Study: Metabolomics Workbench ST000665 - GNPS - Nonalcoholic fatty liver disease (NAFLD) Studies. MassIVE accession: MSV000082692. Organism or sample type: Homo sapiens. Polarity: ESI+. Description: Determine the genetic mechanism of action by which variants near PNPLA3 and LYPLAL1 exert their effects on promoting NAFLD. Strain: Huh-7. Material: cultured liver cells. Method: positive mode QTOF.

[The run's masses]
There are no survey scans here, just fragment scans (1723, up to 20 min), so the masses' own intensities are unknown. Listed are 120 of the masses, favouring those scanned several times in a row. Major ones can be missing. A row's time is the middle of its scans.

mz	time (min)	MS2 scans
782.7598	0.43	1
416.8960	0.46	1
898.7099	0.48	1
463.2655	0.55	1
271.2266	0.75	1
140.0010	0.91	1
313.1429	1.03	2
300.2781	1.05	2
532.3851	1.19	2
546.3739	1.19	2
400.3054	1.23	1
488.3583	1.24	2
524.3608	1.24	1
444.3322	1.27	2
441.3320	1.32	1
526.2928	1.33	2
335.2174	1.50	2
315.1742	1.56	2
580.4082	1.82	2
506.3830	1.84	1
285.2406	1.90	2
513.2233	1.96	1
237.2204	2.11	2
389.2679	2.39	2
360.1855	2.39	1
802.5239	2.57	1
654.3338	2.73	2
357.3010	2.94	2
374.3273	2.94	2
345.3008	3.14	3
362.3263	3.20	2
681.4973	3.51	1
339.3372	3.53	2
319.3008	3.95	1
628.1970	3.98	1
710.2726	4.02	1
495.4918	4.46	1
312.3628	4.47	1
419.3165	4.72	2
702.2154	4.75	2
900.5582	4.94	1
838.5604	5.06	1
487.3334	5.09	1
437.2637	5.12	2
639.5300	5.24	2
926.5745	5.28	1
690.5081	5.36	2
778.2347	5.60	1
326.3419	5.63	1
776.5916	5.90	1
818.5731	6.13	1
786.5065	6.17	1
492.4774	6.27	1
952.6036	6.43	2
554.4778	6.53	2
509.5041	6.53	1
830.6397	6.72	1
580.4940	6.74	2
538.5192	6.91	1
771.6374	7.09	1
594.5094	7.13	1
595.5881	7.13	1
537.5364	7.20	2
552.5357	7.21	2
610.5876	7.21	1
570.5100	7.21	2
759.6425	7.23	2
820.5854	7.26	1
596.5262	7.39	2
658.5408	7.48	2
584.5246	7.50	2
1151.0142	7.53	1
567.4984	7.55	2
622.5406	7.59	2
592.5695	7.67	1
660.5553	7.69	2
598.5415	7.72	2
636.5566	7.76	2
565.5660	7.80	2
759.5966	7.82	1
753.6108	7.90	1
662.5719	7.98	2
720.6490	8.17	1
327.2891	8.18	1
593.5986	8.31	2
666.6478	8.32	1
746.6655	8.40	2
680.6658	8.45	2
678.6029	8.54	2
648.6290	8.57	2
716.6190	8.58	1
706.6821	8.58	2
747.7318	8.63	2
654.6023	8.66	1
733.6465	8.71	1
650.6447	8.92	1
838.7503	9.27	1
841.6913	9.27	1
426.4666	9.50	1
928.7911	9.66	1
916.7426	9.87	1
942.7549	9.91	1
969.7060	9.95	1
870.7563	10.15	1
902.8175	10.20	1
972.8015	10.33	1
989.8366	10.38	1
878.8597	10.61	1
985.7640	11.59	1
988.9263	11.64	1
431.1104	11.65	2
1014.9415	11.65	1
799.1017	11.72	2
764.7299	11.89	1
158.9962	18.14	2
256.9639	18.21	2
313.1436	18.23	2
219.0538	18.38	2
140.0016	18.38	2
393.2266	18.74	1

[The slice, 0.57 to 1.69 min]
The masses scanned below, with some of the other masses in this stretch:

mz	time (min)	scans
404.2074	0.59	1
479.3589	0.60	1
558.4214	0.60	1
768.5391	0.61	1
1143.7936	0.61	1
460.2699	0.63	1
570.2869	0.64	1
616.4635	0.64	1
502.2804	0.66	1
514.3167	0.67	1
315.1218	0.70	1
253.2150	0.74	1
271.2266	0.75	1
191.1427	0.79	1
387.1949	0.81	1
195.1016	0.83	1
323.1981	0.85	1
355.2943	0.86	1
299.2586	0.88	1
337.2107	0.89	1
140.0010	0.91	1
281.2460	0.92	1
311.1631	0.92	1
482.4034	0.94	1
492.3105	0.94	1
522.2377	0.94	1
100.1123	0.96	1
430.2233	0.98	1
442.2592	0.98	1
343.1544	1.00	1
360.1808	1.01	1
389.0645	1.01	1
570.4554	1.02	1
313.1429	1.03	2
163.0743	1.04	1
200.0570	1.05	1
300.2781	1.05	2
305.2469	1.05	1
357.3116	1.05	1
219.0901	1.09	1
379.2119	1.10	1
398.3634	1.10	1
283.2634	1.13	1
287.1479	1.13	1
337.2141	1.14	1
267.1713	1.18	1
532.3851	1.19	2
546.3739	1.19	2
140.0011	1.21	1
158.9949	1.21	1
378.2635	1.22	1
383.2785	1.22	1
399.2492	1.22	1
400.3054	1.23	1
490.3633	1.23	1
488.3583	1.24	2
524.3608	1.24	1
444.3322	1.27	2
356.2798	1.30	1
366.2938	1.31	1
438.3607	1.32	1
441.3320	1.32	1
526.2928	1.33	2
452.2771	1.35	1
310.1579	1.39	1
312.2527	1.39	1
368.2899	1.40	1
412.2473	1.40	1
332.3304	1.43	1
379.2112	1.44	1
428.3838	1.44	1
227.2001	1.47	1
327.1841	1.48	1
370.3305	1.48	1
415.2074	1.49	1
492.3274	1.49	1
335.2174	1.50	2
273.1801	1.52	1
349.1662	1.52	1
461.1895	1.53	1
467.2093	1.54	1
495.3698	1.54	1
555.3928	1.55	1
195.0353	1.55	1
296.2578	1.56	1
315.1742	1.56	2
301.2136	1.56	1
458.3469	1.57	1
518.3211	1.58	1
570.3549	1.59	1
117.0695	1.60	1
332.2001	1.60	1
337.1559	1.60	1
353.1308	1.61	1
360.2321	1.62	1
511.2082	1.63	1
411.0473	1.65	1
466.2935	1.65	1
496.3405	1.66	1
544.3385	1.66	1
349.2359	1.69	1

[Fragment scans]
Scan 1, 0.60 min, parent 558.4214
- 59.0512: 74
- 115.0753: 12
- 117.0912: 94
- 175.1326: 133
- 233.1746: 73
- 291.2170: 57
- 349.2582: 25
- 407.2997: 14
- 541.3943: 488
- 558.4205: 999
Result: Tentatively PPG (9), CC(O)COC(C)COC(C)COC(C)COC(C)COC(C)COC(C)COC(C)COC(C)CO (C27H56O10, [M+NH4]+). Confidence 0.67.
Structure candidates for C27H56O10 [M+NH4]+, most likely first: PPG (9), CC(O)COC(C)COC(C)COC(C)COC(C)COC(C)COC(C)COC(C)COC(C)CO, p=67% | not listed, p=33%
Peak formulas, by exact mass: m/z 117.0912 C6H13O2+ | m/z 175.1326 C9H19O3+ | m/z 233.1746 C12H25O4+ | m/z 291.2170 C15H31O5+ | m/z 541.3943 C27H57O10+ (loss of NH3) | m/z 558.4205 precursor

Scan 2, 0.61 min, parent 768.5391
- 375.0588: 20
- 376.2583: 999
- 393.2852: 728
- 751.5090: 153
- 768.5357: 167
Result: Tentative composition C42H70N7O6+. This ion alone may not settle the call. Confidence 0.59.
Peak formulas, by exact mass: m/z 751.5090 C42H67N6O6+ (loss of NH3) | m/z 768.5357 precursor

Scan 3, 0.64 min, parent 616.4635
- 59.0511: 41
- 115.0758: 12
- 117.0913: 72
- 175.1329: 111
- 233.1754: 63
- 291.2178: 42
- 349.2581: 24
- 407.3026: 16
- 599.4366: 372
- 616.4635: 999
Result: Tentatively PPG (10), CC(O)COC(C)COC(C)COC(C)COC(C)COC(C)COC(C)COC(C)COC(C)COC(C)CO (C30H62O11, [M+NH4]+). Confidence 0.67. Likely class: Organooxygen compounds.
Structure candidates for C30H62O11 [M+NH4]+, most likely first: PPG (10), CC(O)COC(C)COC(C)COC(C)COC(C)COC(C)COC(C)COC(C)COC(C)COC(C)CO, p=67% | CC(O)COC(C)COC(C)COC(C)COC(C)COCC(C)OCC(C)OCC(C)OCC(C)OCC(C)O, p=11% | not listed, p=22%
Peak formulas, by exact mass: m/z 117.0913 C6H13O2+ | m/z 175.1329 C9H19O3+ | m/z 233.1754 C12H25O4+ | m/z 291.2178 C15H31O5+ | m/z 599.4366 C30H63O11+ (loss of NH3) | m/z 616.4635 precursor

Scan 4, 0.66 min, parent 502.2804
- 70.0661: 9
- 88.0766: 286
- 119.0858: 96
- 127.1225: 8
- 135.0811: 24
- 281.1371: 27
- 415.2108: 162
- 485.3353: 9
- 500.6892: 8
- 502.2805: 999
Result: Tentative formulas, best first: C28H40NO7+, score 0.46. Low-mass fragments fit 135.0811 C9H11O+, 119.0858 C9H11+, 88.0766 C4H10NO+.

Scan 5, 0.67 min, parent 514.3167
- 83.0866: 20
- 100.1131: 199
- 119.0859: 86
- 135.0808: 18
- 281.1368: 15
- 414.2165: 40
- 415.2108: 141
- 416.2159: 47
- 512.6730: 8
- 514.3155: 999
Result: Low-mass fragments fit 119.0859 C9H11+, 100.1131 C6H14N+, 83.0866 C6H11+.

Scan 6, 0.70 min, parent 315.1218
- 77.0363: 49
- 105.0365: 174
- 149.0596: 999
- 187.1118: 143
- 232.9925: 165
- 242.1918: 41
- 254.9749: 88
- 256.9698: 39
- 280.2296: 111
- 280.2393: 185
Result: [M+H]+ of C18H18O5; a weak lead is Diethylene glycol dibenzoate, O=C(OCCOCCOC(=O)c1ccccc1)c1ccccc1 or something close to it. This scan alone may not settle the call. Confidence 0.53.
Structure candidates for C18H18O5 [M+H]+, most likely first: Diethylene glycol dibenzoate, O=C(OCCOCCOC(=O)c1ccccc1)c1ccccc1, p=36% | not listed, p=64%
Peak formulas, by exact mass: m/z 149.0596 C9H9O2+ | m/z 187.1118 C13H15O+

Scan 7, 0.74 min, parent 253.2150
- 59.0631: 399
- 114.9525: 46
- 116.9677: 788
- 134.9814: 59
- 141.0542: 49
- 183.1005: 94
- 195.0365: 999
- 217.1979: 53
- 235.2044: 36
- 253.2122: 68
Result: Tentative composition C16H29O2+. This ion alone may not settle the call. Some main peaks are unassigned, so the spectrum may be mixed.

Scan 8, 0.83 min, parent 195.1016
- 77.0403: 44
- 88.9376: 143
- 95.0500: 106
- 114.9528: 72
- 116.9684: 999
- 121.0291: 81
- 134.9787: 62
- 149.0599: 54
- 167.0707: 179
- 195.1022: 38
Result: The ion is C11H15O3+. Some main peaks are unassigned, so the spectrum may be mixed.

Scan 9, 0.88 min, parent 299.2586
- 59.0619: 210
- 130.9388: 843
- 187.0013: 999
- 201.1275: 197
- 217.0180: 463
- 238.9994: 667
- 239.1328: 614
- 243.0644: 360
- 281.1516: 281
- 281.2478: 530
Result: Tentative composition C18H35O3+. Some main peaks are unassigned, so the spectrum may be mixed.

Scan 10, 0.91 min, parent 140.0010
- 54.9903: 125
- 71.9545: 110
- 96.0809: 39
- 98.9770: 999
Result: Reads as inorganic or metal-containing ion. Confidence 0.80.

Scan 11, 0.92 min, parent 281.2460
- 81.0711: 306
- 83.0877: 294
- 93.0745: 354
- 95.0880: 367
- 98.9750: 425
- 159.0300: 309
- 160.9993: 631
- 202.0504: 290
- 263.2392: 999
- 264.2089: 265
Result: Tentative composition C18H33O2+.

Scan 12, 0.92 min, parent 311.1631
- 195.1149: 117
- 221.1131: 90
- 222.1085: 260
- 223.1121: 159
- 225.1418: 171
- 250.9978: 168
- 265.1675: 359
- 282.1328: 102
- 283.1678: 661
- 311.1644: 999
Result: Tentative composition C20H23O3+.

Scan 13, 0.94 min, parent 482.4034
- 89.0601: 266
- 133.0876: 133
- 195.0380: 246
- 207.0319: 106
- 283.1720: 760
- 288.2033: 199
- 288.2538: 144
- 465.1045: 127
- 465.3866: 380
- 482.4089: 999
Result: Tentative composition C25H56NO7+. This spectrum alone may not be enough to confirm it.

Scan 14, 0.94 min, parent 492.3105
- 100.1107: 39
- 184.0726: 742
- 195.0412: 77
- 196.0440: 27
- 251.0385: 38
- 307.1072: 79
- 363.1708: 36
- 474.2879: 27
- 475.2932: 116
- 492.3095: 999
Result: A weak lead: LPC 16:2, C24H46NO7P, [M+H]+. Confidence 0.52.
Peak formulas, by exact mass: m/z 184.0726 C5H15NO4P+ | m/z 195.0412 C6H12O5P+ | m/z 492.3095 precursor

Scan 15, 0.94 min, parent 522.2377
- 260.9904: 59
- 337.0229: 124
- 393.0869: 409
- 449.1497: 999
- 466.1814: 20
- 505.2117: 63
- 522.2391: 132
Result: Tentative formulas, best first: C23H40NO10S+, score 0.65. Top candidate: [M+NH4]+ of C23H36O10S. Under C23H40NO10S+: peaks explained: 505.2117 C23H37O10S+, 449.1497 C19H29O10S+, 393.0869 C15H21O10S+, 337.0229 C11H13O10S+, 260.9904 C5H9O10S+.

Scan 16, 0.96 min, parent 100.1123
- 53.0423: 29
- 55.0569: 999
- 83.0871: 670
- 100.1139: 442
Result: The ion is C6H14N+.

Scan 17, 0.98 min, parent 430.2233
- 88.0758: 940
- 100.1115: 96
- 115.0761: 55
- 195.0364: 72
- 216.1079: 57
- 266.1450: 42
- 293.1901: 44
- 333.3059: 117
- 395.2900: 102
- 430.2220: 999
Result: Low-mass fragments fit 115.0761 C6H11O2+, 100.1115 C6H14N+, 88.0758 C4H10NO+.

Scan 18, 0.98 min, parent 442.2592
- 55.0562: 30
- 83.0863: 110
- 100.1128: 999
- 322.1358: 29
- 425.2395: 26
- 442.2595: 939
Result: Tentative formulas, best first: C26H36NO5+, score 0.45. Low-mass fragments fit 100.1128 C6H14N+, 83.0863 C6H11+.

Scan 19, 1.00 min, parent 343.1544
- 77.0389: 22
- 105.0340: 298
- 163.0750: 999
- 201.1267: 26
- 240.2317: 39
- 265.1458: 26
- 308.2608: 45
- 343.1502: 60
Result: Tentatively Di(propylene glycol) dibenzoate, CC(COCC(C)OC(=O)c1ccccc1)OC(=O)c1ccccc1 (C20H22O5, [M+H]+). Confidence 0.68.
Structure candidates for C20H22O5 [M+H]+, most likely first: Di(propylene glycol) dibenzoate, CC(COCC(C)OC(=O)c1ccccc1)OC(=O)c1ccccc1, p=68% | 2-(2-benzoyloxypropoxy)propyl benzoate, CC(COC(=O)c1ccccc1)OCC(C)OC(=O)c1ccccc1, p=9% | 3-(3-benzoyloxypropoxy)propyl benzoate, O=C(OCCCOCCCOC(=O)c1ccccc1)c1ccccc1, p=8% | 2-(1-benzoyloxypropan-2-yloxy)propyl benzoate, CC(COC(=O)c1ccccc1)OC(C)COC(=O)c1ccccc1, p=8% | not listed, p=7%
Peak formulas, by exact mass: m/z 105.0340 C7H5O+ | m/z 163.0750 C10H11O2+

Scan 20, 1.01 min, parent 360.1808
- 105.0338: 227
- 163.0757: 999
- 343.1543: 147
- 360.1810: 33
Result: Appears at about the same time as scan 19, and together they fit one molecule, C20H22O5, as [M+H]+ there and [M+NH4]+ here. [M+NH4]+ of C20H22O5; a weak lead is Di(propylene glycol) dibenzoate, CC(COCC(C)OC(=O)c1ccccc1)OC(=O)c1ccccc1 or something close to it. Confidence 0.58.
Structure candidates for C20H22O5 [M+NH4]+, most likely first: Di(propylene glycol) dibenzoate, CC(COCC(C)OC(=O)c1ccccc1)OC(=O)c1ccccc1, p=40% | 3-(3-benzoyloxypropoxy)propyl benzoate, O=C(OCCCOCCCOC(=O)c1ccccc1)c1ccccc1, p=8% | 2-(2-benzoyloxypropoxy)propyl benzoate, CC(COC(=O)c1ccccc1)OCC(C)OC(=O)c1ccccc1, p=4% | 2-(1-benzoyloxypropan-2-yloxy)propyl benzoate, CC(COC(=O)c1ccccc1)OC(C)COC(=O)c1ccccc1, p=3% | not listed, p=45%
Peak formulas, by exact mass: m/z 105.0338 C7H5O+ | m/z 163.0757 C10H11O2+ | m/z 343.1543 C20H23O5+ (loss of NH3) | m/z 360.1810 precursor

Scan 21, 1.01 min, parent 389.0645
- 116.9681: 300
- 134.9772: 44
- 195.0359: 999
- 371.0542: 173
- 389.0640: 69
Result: Possibly a dimer of the ion at 195.0359. Precursor loses H2O to 371.0542.

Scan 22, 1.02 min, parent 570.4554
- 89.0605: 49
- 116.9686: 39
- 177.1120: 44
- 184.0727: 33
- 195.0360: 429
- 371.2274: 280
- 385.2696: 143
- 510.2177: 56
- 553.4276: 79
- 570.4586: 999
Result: Precursor loses NH3 to 553.4276. Low-mass fragments fit 89.0605 C4H9O2+.

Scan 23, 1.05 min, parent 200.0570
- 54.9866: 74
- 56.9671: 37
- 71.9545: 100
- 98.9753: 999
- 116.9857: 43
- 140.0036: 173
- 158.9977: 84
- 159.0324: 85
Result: Reads as calcium adduct ion (CaC5H15NO3Na+). Confidence 0.61.

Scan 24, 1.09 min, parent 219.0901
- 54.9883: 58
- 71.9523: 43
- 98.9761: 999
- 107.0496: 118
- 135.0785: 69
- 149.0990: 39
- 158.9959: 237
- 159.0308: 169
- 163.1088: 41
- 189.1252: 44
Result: Reads as metal adduct ion. Confidence 0.71.

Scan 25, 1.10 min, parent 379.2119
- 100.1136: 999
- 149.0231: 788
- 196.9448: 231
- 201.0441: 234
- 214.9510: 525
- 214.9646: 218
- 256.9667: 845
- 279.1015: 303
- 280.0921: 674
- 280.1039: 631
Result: No confident match or formula.

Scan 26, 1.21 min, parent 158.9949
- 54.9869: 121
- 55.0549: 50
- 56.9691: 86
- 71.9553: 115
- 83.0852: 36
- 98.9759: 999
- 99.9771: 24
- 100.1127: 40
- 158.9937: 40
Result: Reads as inorganic or metal-containing ion. Confidence 0.80.

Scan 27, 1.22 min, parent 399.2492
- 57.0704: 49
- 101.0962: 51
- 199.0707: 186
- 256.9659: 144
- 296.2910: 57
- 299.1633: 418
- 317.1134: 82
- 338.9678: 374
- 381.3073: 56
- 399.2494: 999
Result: Best structure, with high confidence: Tri(butoxyethyl)phosphate, CCCCOCCOP(=O)(OCCOCCCC)OCCOCCCC (C18H39O7P, [M+H]+).

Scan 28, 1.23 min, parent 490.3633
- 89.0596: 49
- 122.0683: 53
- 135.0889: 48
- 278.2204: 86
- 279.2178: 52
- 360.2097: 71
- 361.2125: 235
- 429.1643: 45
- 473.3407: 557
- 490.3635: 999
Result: Tentative formulas, best first: C28H48N3O4+, score 0.81. Under C28H48N3O4+: fragment formulas: 473.3407 C28H45N2O4+, 361.2125 C20H29N2O4+.

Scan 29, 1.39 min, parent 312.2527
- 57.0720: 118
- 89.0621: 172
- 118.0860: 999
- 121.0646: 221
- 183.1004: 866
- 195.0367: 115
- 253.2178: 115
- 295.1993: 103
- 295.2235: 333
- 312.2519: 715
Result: Tentative composition C18H34NO3+. This spectrum alone may not be enough to confirm it.

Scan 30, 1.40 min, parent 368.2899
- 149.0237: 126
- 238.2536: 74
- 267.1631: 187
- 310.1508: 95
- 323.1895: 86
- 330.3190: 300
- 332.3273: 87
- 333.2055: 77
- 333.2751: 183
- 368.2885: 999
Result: Unknown.

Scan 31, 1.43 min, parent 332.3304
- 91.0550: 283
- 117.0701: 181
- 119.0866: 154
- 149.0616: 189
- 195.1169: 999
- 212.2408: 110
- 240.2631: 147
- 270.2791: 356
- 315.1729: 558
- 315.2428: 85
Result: Low-mass fragments fit 119.0866 C9H11+, 117.0701 C9H9+, 91.0550 C7H7+. Possible markers: 91.0550 (benzyl or tropylium).

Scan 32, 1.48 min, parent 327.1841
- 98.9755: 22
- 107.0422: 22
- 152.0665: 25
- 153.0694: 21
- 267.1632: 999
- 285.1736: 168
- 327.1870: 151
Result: Reads as metal adduct ion. Confidence 0.59.

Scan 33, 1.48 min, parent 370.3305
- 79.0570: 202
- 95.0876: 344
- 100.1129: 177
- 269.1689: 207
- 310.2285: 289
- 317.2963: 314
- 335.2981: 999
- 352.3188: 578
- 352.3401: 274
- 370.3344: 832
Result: Low-mass fragments fit 100.1129 C6H14N+.

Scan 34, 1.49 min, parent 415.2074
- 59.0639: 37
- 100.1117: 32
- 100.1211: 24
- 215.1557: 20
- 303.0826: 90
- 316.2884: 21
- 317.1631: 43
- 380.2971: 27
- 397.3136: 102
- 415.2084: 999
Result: Low-mass fragments fit 100.1117 C6H14N+.

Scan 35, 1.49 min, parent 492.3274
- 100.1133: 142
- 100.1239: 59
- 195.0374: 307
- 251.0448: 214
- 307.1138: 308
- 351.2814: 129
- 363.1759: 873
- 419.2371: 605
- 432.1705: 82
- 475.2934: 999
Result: Tentative composition C28H47NO4P+. This scan alone may not settle the call.

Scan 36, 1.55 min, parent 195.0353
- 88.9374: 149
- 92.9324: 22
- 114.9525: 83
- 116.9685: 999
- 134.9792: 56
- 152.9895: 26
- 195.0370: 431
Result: Reads as inorganic or metal-containing ion. Confidence 0.80.

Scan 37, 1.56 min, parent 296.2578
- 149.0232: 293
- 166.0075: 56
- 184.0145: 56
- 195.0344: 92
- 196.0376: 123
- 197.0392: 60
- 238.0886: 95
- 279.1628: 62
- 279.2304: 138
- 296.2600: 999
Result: Tentative composition C18H34NO2+.

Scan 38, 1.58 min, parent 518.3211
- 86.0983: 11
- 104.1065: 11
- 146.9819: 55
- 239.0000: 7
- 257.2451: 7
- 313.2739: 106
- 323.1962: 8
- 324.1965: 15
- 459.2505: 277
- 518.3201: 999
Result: A weak lead: LPC 16:0, C24H50NO7P, [M+Na]+. Confidence 0.63.
Peak formulas, by exact mass: m/z 104.1065 C5H14NO+ | m/z 146.9819 C2H5NaO4P+ | m/z 313.2739 C19H37O3+ | m/z 459.2505 C21H41NaO7P+ (loss of C3H9N) | m/z 518.3201 precursor

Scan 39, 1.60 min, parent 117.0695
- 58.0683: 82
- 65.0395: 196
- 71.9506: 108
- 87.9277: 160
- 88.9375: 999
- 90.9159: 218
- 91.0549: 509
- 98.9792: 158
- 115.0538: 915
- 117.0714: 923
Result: The ion is C9H9+.

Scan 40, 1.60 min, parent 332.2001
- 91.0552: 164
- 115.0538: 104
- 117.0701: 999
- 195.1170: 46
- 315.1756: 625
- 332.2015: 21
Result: Tentative composition C23H26NO+. Confidence 0.88.
Peak formulas, by exact mass: m/z 91.0552 C7H7+ | m/z 115.0538 C9H7+ | m/z 117.0701 C9H9+ | m/z 195.1170 C15H15+ | m/z 315.1756 C23H23O+ (loss of NH3) | m/z 332.2015 precursor

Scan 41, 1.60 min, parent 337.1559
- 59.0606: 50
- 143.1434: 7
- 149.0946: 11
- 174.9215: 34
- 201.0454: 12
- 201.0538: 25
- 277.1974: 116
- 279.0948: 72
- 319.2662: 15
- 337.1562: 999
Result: Tentative composition C23H22NaO+. This ion alone may not settle the call.

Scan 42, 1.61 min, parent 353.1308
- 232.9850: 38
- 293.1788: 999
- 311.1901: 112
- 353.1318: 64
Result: Tentative composition C23H22KO+. This ion alone may not settle the call. Some main peaks are unassigned, so the spectrum may be mixed.

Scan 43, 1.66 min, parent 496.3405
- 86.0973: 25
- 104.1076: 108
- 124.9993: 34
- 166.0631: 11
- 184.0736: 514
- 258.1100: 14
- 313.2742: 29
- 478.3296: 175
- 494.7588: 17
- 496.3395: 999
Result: Comes out with scan 38, and the two masses fit one molecule, C24H50NO7P, as [M+Na]+ there and [M+H]+ here. LPC 16:0, C24H50NO7P, [M+H]+; lysophosphatidylcholine by its class-specific fragments. Branching and the place of the chain on the backbone are not determined.
Peak formulas, by exact mass: m/z 86.0973 C5H12N+ | m/z 104.1076 C5H14NO+ | m/z 124.9993 C2H6O4P+ | m/z 184.0736 C5H15NO4P+ | m/z 313.2742 C19H37O3+ | m/z 478.3296 C24H49NO6P+ (loss of H2O) | m/z 496.3395 precursor

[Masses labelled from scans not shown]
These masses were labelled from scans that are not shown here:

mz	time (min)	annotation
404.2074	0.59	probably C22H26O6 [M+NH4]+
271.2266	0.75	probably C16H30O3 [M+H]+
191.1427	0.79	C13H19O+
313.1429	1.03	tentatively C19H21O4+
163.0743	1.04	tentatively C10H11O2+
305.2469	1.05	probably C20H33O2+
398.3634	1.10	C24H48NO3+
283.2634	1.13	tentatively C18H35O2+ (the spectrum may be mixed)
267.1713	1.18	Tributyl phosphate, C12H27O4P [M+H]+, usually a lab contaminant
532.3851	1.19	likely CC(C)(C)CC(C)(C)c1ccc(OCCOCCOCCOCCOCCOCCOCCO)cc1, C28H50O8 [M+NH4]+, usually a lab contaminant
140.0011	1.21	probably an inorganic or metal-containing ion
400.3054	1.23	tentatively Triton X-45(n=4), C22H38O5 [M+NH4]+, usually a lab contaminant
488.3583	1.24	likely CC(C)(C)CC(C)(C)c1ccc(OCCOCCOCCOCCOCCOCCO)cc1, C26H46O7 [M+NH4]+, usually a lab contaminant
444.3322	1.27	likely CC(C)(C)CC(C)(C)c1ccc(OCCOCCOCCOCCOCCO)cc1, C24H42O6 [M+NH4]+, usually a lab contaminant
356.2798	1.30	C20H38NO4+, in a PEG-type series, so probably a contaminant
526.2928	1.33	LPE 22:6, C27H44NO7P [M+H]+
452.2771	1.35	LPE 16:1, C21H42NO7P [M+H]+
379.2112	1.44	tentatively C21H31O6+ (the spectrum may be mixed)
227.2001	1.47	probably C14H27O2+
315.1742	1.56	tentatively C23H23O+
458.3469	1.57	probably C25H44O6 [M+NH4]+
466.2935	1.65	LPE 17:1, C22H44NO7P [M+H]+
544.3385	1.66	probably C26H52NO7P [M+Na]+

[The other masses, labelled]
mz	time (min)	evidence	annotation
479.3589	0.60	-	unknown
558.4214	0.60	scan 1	tentatively PPG (9), C27H56O10 [M+NH4]+, usually a lab contaminant
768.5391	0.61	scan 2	tentatively C42H70N7O6+
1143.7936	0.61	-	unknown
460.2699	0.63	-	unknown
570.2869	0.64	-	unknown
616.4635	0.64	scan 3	tentatively PPG (10), C30H62O11 [M+NH4]+, usually a lab contaminant
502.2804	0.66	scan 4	unknown
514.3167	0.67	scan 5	unknown
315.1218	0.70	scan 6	tentatively Diethylene glycol dibenzoate or an isomer, C18H18O5 [M+H]+, usually a lab contaminant
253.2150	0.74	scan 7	tentatively C16H29O2+ (the spectrum may be mixed)
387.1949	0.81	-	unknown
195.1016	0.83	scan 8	probably C11H15O3+ (the spectrum may be mixed)
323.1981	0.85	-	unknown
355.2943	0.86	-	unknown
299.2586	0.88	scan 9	tentatively C18H35O3+ (the spectrum may be mixed)
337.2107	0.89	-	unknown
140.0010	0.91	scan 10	probably an inorganic or metal-containing ion
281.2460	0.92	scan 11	tentatively C18H33O2+
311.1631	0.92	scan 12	tentatively C20H23O3+
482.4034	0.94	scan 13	tentatively C25H56NO7+
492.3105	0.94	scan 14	tentatively LPC 16:2, C24H46NO7P [M+H]+
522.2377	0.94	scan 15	unknown
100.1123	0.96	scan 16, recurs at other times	probably C6H14N+ (perhaps background, or a peak's tail)
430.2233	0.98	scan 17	unknown
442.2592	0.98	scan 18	unknown
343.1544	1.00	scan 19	tentatively Di(propylene glycol) dibenzoate, C20H22O5 [M+H]+, usually a lab contaminant
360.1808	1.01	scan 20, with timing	probably [M+NH4]+ of the molecule that gives 343.1544 (tentatively Di(propylene glycol) dibenzoate), usually a lab contaminant
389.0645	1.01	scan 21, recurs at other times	unknown (perhaps background, or a peak's tail)
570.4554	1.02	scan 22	unknown
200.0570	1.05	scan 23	probably a calcium adduct ion
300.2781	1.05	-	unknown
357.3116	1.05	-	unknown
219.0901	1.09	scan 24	probably a metal adduct ion
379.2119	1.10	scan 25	unknown
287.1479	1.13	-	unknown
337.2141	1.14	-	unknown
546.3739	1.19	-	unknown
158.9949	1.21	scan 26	probably an inorganic or metal-containing ion
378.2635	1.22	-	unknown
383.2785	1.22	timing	probably [M+H]+ of the molecule that gives 400.3054 (tentatively Triton X-45(n=4)), usually a lab contaminant
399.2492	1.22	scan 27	likely Tri(butoxyethyl)phosphate, C18H39O7P [M+H]+, usually a lab contaminant
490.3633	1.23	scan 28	unknown
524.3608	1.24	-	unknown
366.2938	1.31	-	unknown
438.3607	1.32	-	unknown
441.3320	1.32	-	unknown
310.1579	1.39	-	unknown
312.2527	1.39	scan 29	tentatively C18H34NO3+, in a PEG-type series, so probably a contaminant
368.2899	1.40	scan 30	unknown
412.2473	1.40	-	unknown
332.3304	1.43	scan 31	unknown
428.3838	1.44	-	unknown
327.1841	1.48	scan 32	probably a metal adduct ion
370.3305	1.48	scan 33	unknown
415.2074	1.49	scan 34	unknown
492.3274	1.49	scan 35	tentatively C28H47NO4P+
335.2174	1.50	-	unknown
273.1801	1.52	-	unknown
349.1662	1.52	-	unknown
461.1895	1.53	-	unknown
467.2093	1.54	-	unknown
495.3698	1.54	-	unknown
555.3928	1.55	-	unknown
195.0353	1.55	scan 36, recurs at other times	probably an inorganic or metal-containing ion (perhaps background, or a peak's tail)
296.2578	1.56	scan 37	tentatively C18H34NO2+
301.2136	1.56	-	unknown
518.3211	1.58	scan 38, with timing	probably [M+Na]+ of the molecule that gives 496.3405 (LPC 16:0)
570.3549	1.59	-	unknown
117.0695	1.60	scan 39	probably C9H9+
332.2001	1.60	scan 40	tentatively C23H26NO+
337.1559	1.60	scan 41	tentatively C23H22NaO+
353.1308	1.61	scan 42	tentatively C23H22KO+ (the spectrum may be mixed)
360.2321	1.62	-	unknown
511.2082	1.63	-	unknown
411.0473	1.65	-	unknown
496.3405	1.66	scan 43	LPC 16:0, C24H50NO7P [M+H]+
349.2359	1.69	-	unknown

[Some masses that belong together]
- At 1.00 min, 2 masses probably come from one molecule, tentatively Di(propylene glycol) dibenzoate (C20H22O5), usually a lab contaminant: 343.1544 [M+H]+ and 360.1808 [M+NH4]+.
- At 1.23 min, 2 masses probably come from one molecule, tentatively Triton X-45(n=4) (C22H38O5), usually a lab contaminant: 400.3054 [M+NH4]+ and 383.2785 [M+H]+.
- At 1.66 min, 2 masses probably come from one molecule, LPC 16:0 (C24H50NO7P): 496.3405 [M+H]+ and 518.3211 [M+Na]+.